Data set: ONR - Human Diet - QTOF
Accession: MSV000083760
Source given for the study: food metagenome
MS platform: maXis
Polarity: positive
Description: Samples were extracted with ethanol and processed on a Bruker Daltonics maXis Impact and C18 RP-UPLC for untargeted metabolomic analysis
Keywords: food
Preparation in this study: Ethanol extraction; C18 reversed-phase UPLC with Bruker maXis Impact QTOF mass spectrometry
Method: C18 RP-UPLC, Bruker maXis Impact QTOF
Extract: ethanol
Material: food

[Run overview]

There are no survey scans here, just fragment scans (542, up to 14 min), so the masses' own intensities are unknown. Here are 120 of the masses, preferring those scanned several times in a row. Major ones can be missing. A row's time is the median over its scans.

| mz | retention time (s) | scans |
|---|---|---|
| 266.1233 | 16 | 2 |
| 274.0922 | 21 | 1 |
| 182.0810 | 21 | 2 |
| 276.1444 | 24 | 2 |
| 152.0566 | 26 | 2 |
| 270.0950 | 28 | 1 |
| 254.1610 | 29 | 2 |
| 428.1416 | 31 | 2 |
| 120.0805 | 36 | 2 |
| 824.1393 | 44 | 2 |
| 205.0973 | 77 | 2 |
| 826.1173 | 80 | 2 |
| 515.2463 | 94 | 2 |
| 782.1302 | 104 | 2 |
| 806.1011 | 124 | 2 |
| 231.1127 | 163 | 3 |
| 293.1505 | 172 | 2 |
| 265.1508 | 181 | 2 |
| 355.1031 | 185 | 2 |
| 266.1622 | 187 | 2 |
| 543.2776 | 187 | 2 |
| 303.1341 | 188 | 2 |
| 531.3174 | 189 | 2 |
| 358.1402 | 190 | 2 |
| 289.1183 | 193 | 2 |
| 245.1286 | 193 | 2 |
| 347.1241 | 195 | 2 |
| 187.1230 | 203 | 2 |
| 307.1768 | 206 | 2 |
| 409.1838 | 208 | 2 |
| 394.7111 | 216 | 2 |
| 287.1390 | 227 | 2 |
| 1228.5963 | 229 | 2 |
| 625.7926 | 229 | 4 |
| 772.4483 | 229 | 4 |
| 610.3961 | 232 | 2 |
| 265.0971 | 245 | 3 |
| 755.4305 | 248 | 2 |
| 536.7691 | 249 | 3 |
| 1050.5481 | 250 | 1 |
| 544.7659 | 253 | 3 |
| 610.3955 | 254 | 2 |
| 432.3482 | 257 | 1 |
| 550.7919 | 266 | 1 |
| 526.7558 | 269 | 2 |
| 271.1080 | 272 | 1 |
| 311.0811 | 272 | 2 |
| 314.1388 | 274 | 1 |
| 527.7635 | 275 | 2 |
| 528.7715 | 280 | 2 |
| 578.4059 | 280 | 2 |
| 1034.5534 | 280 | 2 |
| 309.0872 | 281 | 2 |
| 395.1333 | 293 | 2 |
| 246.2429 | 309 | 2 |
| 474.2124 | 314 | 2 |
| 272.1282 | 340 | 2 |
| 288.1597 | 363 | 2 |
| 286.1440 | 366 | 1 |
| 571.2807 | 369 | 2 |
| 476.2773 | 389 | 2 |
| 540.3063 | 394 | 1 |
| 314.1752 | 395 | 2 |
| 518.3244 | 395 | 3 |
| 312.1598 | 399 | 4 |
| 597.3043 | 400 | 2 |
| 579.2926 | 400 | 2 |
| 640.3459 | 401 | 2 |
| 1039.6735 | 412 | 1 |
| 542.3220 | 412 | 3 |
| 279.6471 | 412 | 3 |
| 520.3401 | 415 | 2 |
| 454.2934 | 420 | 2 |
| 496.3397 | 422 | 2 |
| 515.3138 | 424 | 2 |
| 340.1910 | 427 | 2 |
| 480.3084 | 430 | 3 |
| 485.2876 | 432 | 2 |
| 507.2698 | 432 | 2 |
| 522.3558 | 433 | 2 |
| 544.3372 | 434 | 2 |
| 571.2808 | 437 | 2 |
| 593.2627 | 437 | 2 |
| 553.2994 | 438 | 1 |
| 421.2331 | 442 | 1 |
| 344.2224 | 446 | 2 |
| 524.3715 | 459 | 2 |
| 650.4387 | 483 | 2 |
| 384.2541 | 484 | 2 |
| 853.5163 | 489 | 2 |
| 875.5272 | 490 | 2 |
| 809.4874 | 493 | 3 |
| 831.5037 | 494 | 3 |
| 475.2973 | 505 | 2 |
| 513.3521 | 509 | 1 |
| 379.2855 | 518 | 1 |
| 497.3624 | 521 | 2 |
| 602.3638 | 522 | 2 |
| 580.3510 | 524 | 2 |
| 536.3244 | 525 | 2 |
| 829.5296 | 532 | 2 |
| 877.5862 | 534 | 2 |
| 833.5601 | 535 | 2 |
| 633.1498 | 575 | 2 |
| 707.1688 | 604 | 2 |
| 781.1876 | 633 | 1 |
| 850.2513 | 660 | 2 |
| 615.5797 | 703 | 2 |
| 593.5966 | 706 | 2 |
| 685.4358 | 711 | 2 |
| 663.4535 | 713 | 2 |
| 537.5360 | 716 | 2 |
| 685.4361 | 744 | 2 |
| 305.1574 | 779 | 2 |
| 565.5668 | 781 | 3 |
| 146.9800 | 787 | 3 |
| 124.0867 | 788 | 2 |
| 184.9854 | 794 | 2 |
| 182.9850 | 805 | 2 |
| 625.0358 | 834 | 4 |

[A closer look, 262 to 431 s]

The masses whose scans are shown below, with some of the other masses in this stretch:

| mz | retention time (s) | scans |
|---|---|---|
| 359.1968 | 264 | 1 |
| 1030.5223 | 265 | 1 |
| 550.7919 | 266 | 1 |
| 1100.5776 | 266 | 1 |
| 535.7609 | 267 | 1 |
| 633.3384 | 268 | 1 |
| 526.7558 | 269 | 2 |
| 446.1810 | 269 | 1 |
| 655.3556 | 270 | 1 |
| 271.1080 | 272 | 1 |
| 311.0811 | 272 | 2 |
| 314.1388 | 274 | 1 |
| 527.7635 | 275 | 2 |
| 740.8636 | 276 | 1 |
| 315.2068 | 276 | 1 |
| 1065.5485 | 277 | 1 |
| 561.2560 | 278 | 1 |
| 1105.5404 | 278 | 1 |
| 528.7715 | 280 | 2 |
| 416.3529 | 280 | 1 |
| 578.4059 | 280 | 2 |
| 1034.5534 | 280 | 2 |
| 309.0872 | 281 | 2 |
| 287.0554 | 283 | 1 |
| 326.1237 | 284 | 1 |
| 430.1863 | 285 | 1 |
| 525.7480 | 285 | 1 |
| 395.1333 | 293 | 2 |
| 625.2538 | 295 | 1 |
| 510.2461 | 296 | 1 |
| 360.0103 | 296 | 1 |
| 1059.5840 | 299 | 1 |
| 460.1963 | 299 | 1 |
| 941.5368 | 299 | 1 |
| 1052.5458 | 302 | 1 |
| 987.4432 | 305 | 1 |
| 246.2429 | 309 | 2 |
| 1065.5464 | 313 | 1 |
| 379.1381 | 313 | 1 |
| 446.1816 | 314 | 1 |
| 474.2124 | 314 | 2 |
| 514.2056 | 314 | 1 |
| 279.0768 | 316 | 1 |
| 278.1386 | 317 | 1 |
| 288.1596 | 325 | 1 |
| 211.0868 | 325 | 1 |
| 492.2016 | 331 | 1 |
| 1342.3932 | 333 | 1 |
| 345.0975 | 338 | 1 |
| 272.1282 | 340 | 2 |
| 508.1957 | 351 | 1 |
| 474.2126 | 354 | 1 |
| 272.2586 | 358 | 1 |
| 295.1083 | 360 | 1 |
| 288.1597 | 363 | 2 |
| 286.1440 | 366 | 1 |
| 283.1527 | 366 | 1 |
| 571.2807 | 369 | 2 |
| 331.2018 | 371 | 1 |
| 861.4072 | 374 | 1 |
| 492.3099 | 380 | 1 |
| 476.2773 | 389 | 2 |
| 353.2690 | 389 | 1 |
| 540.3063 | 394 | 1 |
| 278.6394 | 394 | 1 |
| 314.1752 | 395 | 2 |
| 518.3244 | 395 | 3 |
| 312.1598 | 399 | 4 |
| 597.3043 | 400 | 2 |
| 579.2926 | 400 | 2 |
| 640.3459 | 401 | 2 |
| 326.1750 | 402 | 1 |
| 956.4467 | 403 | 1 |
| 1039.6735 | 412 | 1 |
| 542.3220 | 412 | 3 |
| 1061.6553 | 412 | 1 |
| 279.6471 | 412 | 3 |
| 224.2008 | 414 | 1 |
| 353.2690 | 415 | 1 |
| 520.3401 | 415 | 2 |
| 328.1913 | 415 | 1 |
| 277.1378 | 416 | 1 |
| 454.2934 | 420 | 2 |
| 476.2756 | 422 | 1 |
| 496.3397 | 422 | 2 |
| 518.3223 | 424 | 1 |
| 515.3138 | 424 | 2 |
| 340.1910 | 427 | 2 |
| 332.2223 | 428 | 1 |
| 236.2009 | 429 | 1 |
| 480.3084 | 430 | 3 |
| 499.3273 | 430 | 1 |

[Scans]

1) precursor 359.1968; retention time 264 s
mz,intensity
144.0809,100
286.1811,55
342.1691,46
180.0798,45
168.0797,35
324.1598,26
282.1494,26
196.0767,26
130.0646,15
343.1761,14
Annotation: Ion C20H27N2O4+, likely [M+H]+ of C20H26N2O4; structure open. Estimated probability 0.86.
Assigned peaks: 343.1761: C20H25NO4+•; 342.1691: C20H24NO4+ (loss of NH3); 324.1598: C20H22NO3+ (loss of H2O + NH3); 180.0798: C13H10N+; 168.0797: C12H10N+; 144.0809: C10H10N+; 130.0646: C9H8N+
Possible structures for C20H26N2O4 [M+H]+ (probability): O=C(O)CCCCCCCC1NC(C(=O)O)Cc2c1[nH]c1ccccc21 (in silico), p=15%; not listed, p=85%

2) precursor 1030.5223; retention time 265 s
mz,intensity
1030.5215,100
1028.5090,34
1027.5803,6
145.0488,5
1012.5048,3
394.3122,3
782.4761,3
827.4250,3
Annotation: Tentative composition C50H80NO21+.

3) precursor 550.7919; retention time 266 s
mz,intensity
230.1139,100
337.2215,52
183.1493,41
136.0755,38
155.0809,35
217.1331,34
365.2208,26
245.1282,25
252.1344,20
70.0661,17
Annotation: Low-mass fragments fit 155.0809 C7H11N2O2+, 136.0755 C8H10NO+. Formula: undetermined. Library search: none.

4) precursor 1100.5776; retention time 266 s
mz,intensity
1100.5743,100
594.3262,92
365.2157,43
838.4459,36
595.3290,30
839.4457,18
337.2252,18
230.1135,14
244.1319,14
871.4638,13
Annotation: Composition C55H78N11O13+; not identified further. Estimated probability 0.98.
Assigned peaks: 244.1319: C15H18NO2+

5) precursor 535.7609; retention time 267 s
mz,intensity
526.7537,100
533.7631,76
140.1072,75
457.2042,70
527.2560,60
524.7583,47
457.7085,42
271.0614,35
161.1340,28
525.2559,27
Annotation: Low-mass fragments fit 140.1072 C8H14NO+. Formula: undetermined. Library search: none.

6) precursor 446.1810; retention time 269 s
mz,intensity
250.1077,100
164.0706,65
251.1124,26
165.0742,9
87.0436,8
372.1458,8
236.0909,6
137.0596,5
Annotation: Tentative composition C23H28NO8+. Estimated probability 0.80.
Assigned peaks: 250.1077: C13H16NO4+; 236.0909: C12H14NO4+; 164.0706: C9H10NO2+; 137.0596: C8H9O2+; 87.0436: C4H7O2+

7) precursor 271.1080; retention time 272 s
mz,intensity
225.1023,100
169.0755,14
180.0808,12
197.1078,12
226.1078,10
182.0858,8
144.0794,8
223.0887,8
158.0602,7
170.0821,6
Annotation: Mass differences fit CH2O2 to 225.1023, C2H2O3 to 197.1078. Ranked ion formulas (unconfirmed): C15H15N2O3+ 0.89. Top candidate: [M+H]+ of C15H14N2O3. Under C15H15N2O3+: fragments: 225.1023 C14H13N2O+, 197.1078 C13H13N2+, 180.0808 C13H10N+, 169.0755 C11H9N2+, 158.0602 C10H8NO+. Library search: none.

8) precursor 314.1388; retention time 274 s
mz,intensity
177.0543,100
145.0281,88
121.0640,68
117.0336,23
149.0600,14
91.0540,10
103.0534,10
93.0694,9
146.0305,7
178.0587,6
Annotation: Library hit: feruloyltyramine; C18H19NO4; [M+H]+; COc1cc(C=CC(O)=NCCc2ccc(O)cc2)ccc1O.
Assigned peaks: 177.0543: C10H9O3+; 149.0600: C9H9O2+ (*C=Cc1ccc(O)c(OC)c1); 145.0281: C9H5O2+; 121.0640: C8H9O+ (*CCc1ccc(O)cc1); 117.0336: C8H5O+; 103.0534: C8H7+; 93.0694: C7H9+; 91.0540: C7H7+ benzyl/tropylium

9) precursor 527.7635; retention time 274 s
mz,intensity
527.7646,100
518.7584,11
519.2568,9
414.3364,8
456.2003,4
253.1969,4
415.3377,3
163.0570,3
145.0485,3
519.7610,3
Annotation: Formula: undetermined. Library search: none.

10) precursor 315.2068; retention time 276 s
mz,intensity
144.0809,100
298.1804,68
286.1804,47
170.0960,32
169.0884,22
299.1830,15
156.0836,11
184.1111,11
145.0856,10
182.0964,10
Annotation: Ion C19H27N2O2+, likely [M+H]+ of C19H26N2O2; structure open. Estimated probability 0.79.
Assigned peaks: 298.1804: C19H24NO2+ (loss of NH3); 286.1804: C18H24NO2+ (loss of CH3N); 184.1111: C13H14N+; 182.0964: C13H12N+; 170.0960: C12H12N+; 169.0884: C12H11N+•; 144.0809: C10H10N+
Possible structures for C19H26N2O2 [M+H]+ (probability): O=C(O)CCCCCCCC1NCCc2c1[nH]c1ccccc21 (in silico), p=17%; not listed, p=83%

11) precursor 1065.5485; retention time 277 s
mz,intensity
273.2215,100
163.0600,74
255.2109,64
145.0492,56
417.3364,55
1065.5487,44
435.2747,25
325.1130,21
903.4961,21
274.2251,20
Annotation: Composition C51H85O23+; not identified further. Estimated probability 1.00.
Assigned peaks: 1065.5487: C51H85O23+ (precursor); 903.4961: C45H75O18+; 435.2747: C25H39O6+; 417.3364: C27H45O3+; 325.1130: C12H21O10+; 273.2215: C19H29O+; 255.2109: C19H27+; 163.0600: C6H11O5+; 145.0492: C6H9O4+

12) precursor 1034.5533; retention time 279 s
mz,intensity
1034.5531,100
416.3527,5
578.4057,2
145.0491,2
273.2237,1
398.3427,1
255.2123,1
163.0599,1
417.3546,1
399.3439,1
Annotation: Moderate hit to Tomatine, CC1CCC2(NC1)OC1CC3C4CCC5CC(OC6OC(CO)C(OC7OC(CO)C(O)C(OC8OCC(O)C(O)C8O)C7OC7OC(CO)C(O)C(O)C7O)C(O)C6O)CCC5(C)C4CCC3(C)C1C2C; C50H83NO21 as [M+H]+. The formula is firmer than the structure.
Assigned peaks: 1034.5531: C50H84NO21+ (precursor); 578.4057: C33H56NO7+; 416.3527: C27H46NO2+; 163.0599: C6H11O5+; 145.0491: C6H9O4+

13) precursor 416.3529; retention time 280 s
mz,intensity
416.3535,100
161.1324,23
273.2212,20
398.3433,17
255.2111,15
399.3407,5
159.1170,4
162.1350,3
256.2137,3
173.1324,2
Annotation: Composition C27H46NO2+; not identified further. May be an in-source fragment. Estimated probability 0.96.
Assigned peaks: 416.3535: C27H46NO2+ (precursor); 273.2212: C19H29O+; 255.2111: C19H27+; 173.1324: C13H17+; 161.1324: C12H17+; 159.1170: C12H15+

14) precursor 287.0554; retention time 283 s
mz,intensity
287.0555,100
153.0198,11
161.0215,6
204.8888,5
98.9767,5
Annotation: Tentative composition C15H11O6+.

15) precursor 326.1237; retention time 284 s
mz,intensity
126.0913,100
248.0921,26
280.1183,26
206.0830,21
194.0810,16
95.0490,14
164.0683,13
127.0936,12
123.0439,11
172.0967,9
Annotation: Composition C15H20NO7+; not identified further. Estimated probability 0.96.
Assigned peaks: 280.1183: C14H18NO5+ (loss of CH2O2); 248.0921: C13H14NO4+ (loss of C2H6O3); 194.0810: C10H12NO3+; 172.0967: C8H14NO3+; 126.0913: C7H12NO+; 123.0439: C7H7O2+; 95.0490: C6H7O+

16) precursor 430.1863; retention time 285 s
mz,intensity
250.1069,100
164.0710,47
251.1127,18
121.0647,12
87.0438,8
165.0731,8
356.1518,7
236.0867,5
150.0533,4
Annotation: Tentative composition C23H28NO7+. Estimated probability 0.76. Likely class: Benzene and substituted derivatives.
Assigned peaks: 250.1069: C13H16NO4+; 164.0710: C9H10NO2+; 121.0647: C8H9O+; 87.0438: C4H7O2+

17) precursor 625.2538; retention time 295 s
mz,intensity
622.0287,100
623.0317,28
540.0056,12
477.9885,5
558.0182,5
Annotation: Tentative composition C36H37N2O8+. Some main peaks are unassigned, so the spectrum may be mixed.

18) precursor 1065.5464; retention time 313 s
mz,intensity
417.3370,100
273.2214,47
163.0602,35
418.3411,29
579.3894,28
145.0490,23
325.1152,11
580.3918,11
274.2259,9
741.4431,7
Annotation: Composition C51H85O23+; not identified further. Estimated probability 1.00.
Assigned peaks: 741.4431: C39H65O13+; 417.3370: C27H45O3+; 273.2214: C19H29O+; 163.0602: C6H11O5+; 145.0490: C6H9O4+

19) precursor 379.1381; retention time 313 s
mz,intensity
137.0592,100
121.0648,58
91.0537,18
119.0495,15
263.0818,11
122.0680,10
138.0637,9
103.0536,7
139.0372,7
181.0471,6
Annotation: Ion C19H23O8+, likely [M+H]+ of C19H22O8; structure open. Estimated probability 0.88.
Assigned peaks: 137.0592: C8H9O2+; 121.0648: C8H9O+; 119.0495: C8H7O+; 103.0536: C8H7+; 91.0537: C7H7+
Possible structures for C19H22O8 [M+H]+ (probability): Oleuropein aglycone, CC=C1C(O)OC=C(C(=O)OC)C1CC(=O)OCCc1ccc(O)c(O)c1, p=45%; 2-(3,4-Dihydroxyphenylethyl)-6-epi-elenaiate, COC(=O)C1=COC(C)C(C=O)C1CC(=O)OCCc1ccc(O)c(O)c1, p=10%; oleuropein (aldehyde form), CC(=O)OC1=COC(C)C(C=O)C1CC(=O)OCCc1ccc(O)c(O)c1, p=4%; COC(=O)CC1C(C(=O)OCCc2ccc(O)c(O)c2)=COC(C)C1C=O, p=3%; not listed, p=38%

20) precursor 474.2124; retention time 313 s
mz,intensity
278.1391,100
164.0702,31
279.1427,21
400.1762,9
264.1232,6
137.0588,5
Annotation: Tentative composition C25H32NO8+. Estimated probability 0.82.
Assigned peaks: 278.1391: C15H20NO4+; 264.1232: C14H18NO4+; 164.0702: C9H10NO2+; 137.0588: C8H9O2+

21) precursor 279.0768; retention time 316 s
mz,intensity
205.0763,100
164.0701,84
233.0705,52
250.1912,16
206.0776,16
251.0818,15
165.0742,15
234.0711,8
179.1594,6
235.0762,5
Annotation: Ion C16H11N2O3+, likely [M+H]+ of C16H10N2O3; structure open. This scan alone may not settle the call. Estimated probability 0.92.
Assigned peaks: 251.0818: C15H11N2O2+ (loss of CO); 233.0705: C15H9N2O+ (loss of CH2O2); 205.0763: C14H9N2+ (loss of C2H2O3)
Possible structures for C16H10N2O3 [M+H]+ (probability): 1-(furan-3-yl)-9H-pyrido[3,4-b]indole-3-carboxylic acid, O=C(O)c1cc2c([nH]c3ccccc32)c(-c2ccoc2)n1, p=15%; Dehydroxymethylflazine, O=C(O)c1cc2c([nH]c3ccccc32)c(-c2ccco2)n1, p=13%; not listed, p=72%

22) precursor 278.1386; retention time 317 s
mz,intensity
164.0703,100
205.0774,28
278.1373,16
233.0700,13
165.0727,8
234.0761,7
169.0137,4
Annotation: Ion C15H20NO4+, likely [M+H]+ of C15H19NO4; structure open. Estimated probability 0.71.
Assigned peaks: 278.1373: C15H20NO4+ (precursor); 234.0761: C12H12NO4+ (loss of C3H8); 164.0703: C9H10NO2+

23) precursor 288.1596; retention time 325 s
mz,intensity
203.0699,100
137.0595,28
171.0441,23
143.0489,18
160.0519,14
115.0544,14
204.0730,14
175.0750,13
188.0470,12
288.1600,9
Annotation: Composition C17H22NO3+; not identified further. Estimated probability 1.00.
Assigned peaks: 288.1600: C17H22NO3+ (precursor); 203.0699: C12H11O3+ (loss of C5H11N); 188.0470: C11H8O3+•; 175.0750: C11H11O2+; 171.0441: C11H7O2+; 160.0519: C10H8O2+•; 143.0489: C10H7O+; 137.0595: C8H9O2+; 115.0544: C9H7+

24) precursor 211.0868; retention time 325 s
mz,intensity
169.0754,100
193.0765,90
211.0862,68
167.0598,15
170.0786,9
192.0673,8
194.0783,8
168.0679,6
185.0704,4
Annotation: Level 2: 1-acetyl beta carboline | C13H10N2O | [M+H]+ | CC(=O)c1nccc2c1[nH]c1ccccc12.
Assigned peaks: 211.0862: C13H11N2O+ (precursor); 193.0765: C13H9N2+ (loss of H2O); 185.0704: C11H9N2O+ (loss of C2H2); 169.0754: C11H9N2+ (loss of C2H2O); 167.0598: C11H7N2+ (loss of C2H4O)

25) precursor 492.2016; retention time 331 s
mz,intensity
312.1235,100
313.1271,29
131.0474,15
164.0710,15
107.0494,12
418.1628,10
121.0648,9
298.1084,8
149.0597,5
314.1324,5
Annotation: Tentative composition C28H30NO7+. Estimated probability 0.67.
Assigned peaks: 418.1628: C25H24NO5+ (loss of C3H6O2); 312.1235: C18H18NO4+; 164.0710: C9H10NO2+; 149.0597: C9H9O2+; 121.0648: C8H9O+; 107.0494: C7H7O+

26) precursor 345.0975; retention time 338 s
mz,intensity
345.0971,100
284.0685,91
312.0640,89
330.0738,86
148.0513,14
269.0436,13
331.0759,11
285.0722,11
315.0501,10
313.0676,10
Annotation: Ion C18H17O7+, likely [M+H]+ of C18H16O7; structure open.

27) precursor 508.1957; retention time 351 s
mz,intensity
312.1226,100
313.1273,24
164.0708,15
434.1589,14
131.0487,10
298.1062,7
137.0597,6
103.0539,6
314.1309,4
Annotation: Low-mass fragments fit 137.0597 C8H9O2+, 103.0539 C8H7+. Formula: undetermined. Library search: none.

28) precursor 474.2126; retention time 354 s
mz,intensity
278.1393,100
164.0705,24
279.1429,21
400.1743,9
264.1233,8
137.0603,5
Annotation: Tentative composition C25H32NO8+.

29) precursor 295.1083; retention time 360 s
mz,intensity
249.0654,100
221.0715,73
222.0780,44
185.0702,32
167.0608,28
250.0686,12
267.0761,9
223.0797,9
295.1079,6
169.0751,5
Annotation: Ion C17H15N2O3+, likely [M+H]+ of C17H14N2O3; structure open. Estimated probability 0.97.
Assigned peaks: 295.1079: C17H15N2O3+ (precursor); 267.0761: C15H11N2O3+ (loss of C2H4); 249.0654: C15H9N2O2+ (loss of C2H6O); 222.0780: C14H10N2O+•; 221.0715: C14H9N2O+ (loss of C3H6O2); 185.0702: C11H9N2O+; 169.0751: C11H9N2+; 167.0608: C11H7N2+
Possible structures for C17H14N2O3 [M+H]+ (probability): CCOC(=O)C=CC(=O)c1nccc2c1[nH]c1ccccc12 (in silico), p=19%; ethyl 3-(7-formyl-9H-pyrido[3,4-b]indol-1-yl)prop-2-enoate, CCOC(=O)C=Cc1nccc2c1[nH]c1cc(C=O)ccc12, p=4%; not listed, p=77%

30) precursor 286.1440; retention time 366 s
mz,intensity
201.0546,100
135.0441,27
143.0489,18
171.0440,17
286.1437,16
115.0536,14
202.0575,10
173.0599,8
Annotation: Level 2: Piperine | C17H19NO3 | [M+H]+ | C1CCCN(C(=O)C=CC=Cc2ccc3c(c2)OCO3)C1.
Assigned peaks: 286.1437: C17H20NO3+ (precursor); 201.0546: C12H9O3+ (*C(=O)C=CC=Cc1ccc2c(c1)OCO2); 173.0599: C11H9O2+ (*C=CC=Cc1ccc2c(c1)OCO2); 171.0440: C11H7O2+; 143.0489: C10H7O+; 135.0441: C8H7O2+; 115.0536: C9H7+

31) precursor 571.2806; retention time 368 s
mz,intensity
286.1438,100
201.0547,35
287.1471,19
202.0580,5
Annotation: Comes out with scan 30, and together they fit one molecule, C17H19NO3, as [M+H]+ there and [2M+H]+ here. That would make the ion C34H39N2O6+.
Assigned peaks: 286.1438: C17H20NO3+; 201.0547: C12H9O3+

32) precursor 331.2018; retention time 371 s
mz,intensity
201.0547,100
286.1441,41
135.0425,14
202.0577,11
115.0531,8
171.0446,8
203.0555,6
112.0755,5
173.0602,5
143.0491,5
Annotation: Ion C19H27N2O3+, likely [M+H]+ of C19H26N2O3; structure open. Estimated probability 0.99.
Assigned peaks: 286.1441: C17H20NO3+ (loss of C2H7N); 201.0547: C12H9O3+; 173.0602: C11H9O2+; 171.0446: C11H7O2+; 143.0491: C10H7O+; 115.0531: C9H7+; 112.0755: C6H10NO+

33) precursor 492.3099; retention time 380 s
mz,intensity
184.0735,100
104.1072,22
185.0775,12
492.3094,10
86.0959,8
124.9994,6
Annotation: Fragments are those of a lysophosphatidylcholine. Mass fits LPC 16:2, C24H46NO7P, as [M+H]+.
Assigned peaks: 492.3094: C24H47NO7P+ (precursor); 184.0735: C5H15NO4P+; 124.9994: C2H6O4P+; 104.1072: C5H14NO+; 86.0959: C5H12N+

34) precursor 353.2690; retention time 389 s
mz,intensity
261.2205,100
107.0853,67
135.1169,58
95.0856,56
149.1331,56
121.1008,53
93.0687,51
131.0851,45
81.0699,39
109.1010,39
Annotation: Composition C21H37O4+; not identified further. Estimated probability 1.00.
Assigned peaks: 261.2205: C18H29O+ (loss of C3H8O3); 149.1331: C11H17+; 135.1169: C10H15+; 131.0851: C10H11+; 121.1008: C9H13+; 109.1010: C8H13+; 107.0853: C8H11+; 95.0856: C7H11+; 93.0687: C7H9+; 81.0699: C6H9+

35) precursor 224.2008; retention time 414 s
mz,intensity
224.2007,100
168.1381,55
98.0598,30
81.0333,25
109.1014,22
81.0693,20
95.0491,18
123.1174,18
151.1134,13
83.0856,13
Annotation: Probably FA 10:2 amide of isobutylamine, C14H25NO, as [M+H]+. Estimated probability 0.76.
Assigned peaks: 224.2007: C14H26NO+ (precursor); 168.1381: C10H18NO+ (loss of C4H8); 123.1174: C9H15+; 109.1014: C8H13+; 98.0598: C5H8NO+; 95.0491: C6H7O+; 83.0856: C6H11+; 81.0693: C6H9+; 81.0333: C5H5O+

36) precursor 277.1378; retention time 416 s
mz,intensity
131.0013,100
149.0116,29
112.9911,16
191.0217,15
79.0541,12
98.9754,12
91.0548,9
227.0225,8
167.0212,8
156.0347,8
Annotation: Probably not a sample metabolite as such: calcium adduct ion, CaC11H27NO2S+. Estimated probability 0.58.

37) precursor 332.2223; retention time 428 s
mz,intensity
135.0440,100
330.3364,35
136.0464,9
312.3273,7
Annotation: Tentative composition C20H30NO3+. Estimated probability 0.86.
Assigned peaks: 135.0440: C8H7O2+

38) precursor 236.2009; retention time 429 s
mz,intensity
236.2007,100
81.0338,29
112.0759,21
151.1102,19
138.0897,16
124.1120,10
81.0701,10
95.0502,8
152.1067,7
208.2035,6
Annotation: Probably FA 10:2 amide of piperidine, C15H25NO, as [M+H]+. Estimated probability 0.75.
Assigned peaks: 236.2007: C15H26NO+ (precursor); 152.1067: C9H14NO+ (loss of C6H12); 124.1120: C8H14N+; 112.0759: C6H10NO+; 81.0701: C6H9+; 81.0338: C5H5O+

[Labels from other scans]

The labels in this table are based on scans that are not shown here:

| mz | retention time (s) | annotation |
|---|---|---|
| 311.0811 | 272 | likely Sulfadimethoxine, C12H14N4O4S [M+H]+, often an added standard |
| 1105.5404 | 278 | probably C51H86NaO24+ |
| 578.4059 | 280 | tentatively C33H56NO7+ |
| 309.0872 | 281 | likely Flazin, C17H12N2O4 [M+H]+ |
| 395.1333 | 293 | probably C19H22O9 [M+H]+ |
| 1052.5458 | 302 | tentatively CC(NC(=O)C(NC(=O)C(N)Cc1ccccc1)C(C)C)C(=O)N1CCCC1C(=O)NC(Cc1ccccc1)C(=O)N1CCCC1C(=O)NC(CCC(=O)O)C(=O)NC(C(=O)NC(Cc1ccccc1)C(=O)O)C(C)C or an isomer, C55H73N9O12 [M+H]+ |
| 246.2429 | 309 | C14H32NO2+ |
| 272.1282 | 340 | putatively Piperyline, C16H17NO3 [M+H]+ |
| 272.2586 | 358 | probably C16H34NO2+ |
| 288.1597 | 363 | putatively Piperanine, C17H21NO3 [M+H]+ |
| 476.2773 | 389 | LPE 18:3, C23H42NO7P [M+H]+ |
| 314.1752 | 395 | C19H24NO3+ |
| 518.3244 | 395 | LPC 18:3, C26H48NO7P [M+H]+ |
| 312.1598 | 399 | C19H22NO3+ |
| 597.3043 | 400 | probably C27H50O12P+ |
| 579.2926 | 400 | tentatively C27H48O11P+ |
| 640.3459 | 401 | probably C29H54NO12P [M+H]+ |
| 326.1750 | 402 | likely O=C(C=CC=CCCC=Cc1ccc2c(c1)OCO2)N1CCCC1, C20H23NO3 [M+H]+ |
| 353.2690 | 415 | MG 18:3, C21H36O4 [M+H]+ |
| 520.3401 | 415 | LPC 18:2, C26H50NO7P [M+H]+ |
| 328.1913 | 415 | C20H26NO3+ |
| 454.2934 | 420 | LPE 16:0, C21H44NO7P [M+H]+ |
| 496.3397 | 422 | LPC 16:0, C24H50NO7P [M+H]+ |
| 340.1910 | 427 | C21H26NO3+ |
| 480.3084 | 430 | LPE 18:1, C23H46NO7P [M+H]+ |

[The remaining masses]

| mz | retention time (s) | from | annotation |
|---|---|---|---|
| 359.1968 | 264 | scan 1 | probably C20H26N2O4 [M+H]+ |
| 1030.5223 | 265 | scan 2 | tentatively C50H80NO21+ |
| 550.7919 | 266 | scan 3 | unlabelled |
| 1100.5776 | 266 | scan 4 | C55H78N11O13+ |
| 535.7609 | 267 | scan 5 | unlabelled |
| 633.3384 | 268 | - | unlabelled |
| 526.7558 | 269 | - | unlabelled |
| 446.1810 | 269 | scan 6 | tentatively C23H28NO8+ |
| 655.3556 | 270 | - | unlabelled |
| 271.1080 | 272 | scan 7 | unlabelled |
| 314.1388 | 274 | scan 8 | putatively feruloyltyramine, C18H19NO4 [M+H]+ |
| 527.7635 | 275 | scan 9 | unlabelled |
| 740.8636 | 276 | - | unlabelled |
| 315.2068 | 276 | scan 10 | probably C19H26N2O2 [M+H]+ |
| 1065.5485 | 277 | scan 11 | C51H85O23+ |
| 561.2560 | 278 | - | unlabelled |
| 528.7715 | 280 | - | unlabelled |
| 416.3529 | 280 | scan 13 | probably C27H46NO2+ |
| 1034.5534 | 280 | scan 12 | tentatively Tomatine or an isomer, C50H83NO21 [M+H]+ |
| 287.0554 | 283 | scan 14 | tentatively C15H11O6+ |
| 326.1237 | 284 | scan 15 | C15H20NO7+ |
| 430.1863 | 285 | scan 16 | tentatively C23H28NO7+ |
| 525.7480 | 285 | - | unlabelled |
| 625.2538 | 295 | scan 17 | tentatively C36H37N2O8+ (the spectrum may be mixed) |
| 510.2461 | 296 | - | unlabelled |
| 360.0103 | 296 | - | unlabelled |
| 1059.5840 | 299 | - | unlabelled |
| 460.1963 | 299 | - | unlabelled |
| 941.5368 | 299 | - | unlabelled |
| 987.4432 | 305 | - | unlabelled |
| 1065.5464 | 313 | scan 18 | C51H85O23+ |
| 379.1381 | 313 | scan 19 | probably C19H22O8 [M+H]+ |
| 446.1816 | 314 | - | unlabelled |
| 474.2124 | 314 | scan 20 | tentatively C25H32NO8+ |
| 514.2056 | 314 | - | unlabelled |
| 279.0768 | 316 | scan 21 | probably C16H10N2O3 [M+H]+ |
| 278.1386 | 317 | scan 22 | probably C15H19NO4 [M+H]+ |
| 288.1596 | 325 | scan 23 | C17H22NO3+ |
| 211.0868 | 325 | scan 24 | putatively 1-acetyl beta carboline, C13H10N2O [M+H]+ |
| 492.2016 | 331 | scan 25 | tentatively C28H30NO7+ |
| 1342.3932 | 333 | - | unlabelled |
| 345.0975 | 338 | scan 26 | probably C18H16O7 [M+H]+ |
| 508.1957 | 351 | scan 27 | unlabelled |
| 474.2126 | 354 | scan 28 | tentatively C25H32NO8+ |
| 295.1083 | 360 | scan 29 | probably C17H14N2O3 [M+H]+ |
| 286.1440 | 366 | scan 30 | putatively Piperine, C17H19NO3 [M+H]+ |
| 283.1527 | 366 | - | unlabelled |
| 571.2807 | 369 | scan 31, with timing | probably [2M+H]+ of the molecule that gives 286.1440 (putatively Piperine) |
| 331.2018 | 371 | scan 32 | probably C19H26N2O3 [M+H]+ |
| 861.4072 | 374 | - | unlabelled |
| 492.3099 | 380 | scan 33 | LPC 16:2, C24H46NO7P [M+H]+ |
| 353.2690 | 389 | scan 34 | C21H37O4+ |
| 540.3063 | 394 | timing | probably [M+Na]+ of the molecule that gives 518.3244 (LPC 18:3) |
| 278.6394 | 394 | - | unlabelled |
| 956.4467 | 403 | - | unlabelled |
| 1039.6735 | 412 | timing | probably [2M+H]+ of the molecule that gives 520.3401 (LPC 18:2) |
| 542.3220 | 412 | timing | probably [M+Na]+ of the molecule that gives 520.3401 (LPC 18:2) |
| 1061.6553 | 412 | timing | probably [2M+Na]+ of the molecule that gives 520.3401 (LPC 18:2) |
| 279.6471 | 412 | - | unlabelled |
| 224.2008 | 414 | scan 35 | likely FA 10:2 amide of isobutylamine, C14H25NO [M+H]+ |
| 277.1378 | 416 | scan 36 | probably a calcium adduct ion |
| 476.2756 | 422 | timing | probably [M+Na]+ of the molecule that gives 454.2934 (LPE 16:0) |
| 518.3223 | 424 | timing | probably [M+Na]+ of the molecule that gives 496.3397 (LPC 16:0) |
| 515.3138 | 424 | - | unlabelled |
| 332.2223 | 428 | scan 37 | tentatively C20H30NO3+ |
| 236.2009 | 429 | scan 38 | likely FA 10:2 amide of piperidine, C15H25NO [M+H]+ |
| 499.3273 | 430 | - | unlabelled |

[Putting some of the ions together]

- At 366 s, 2 masses probably come from one molecule, putatively Piperine (C17H19NO3): 286.1440 [M+H]+ and 571.2807 [2M+H]+.
- At 395 s, 2 masses probably come from one molecule, LPC 18:3 (C26H48NO7P): 518.3244 [M+H]+ and 540.3063 [M+Na]+.
- At 415 s, 4 masses probably come from one molecule, LPC 18:2 (C26H50NO7P): 520.3401 [M+H]+, 542.3220 [M+Na]+, 1039.6735 [2M+H]+ and 1061.6553 [2M+Na]+.
- At 420 s, 2 masses probably come from one molecule, LPE 16:0 (C21H44NO7P): 454.2934 [M+H]+ and 476.2756 [M+Na]+.
- At 422 s, 2 masses probably come from one molecule, LPC 16:0 (C24H50NO7P): 496.3397 [M+H]+ and 518.3223 [M+Na]+.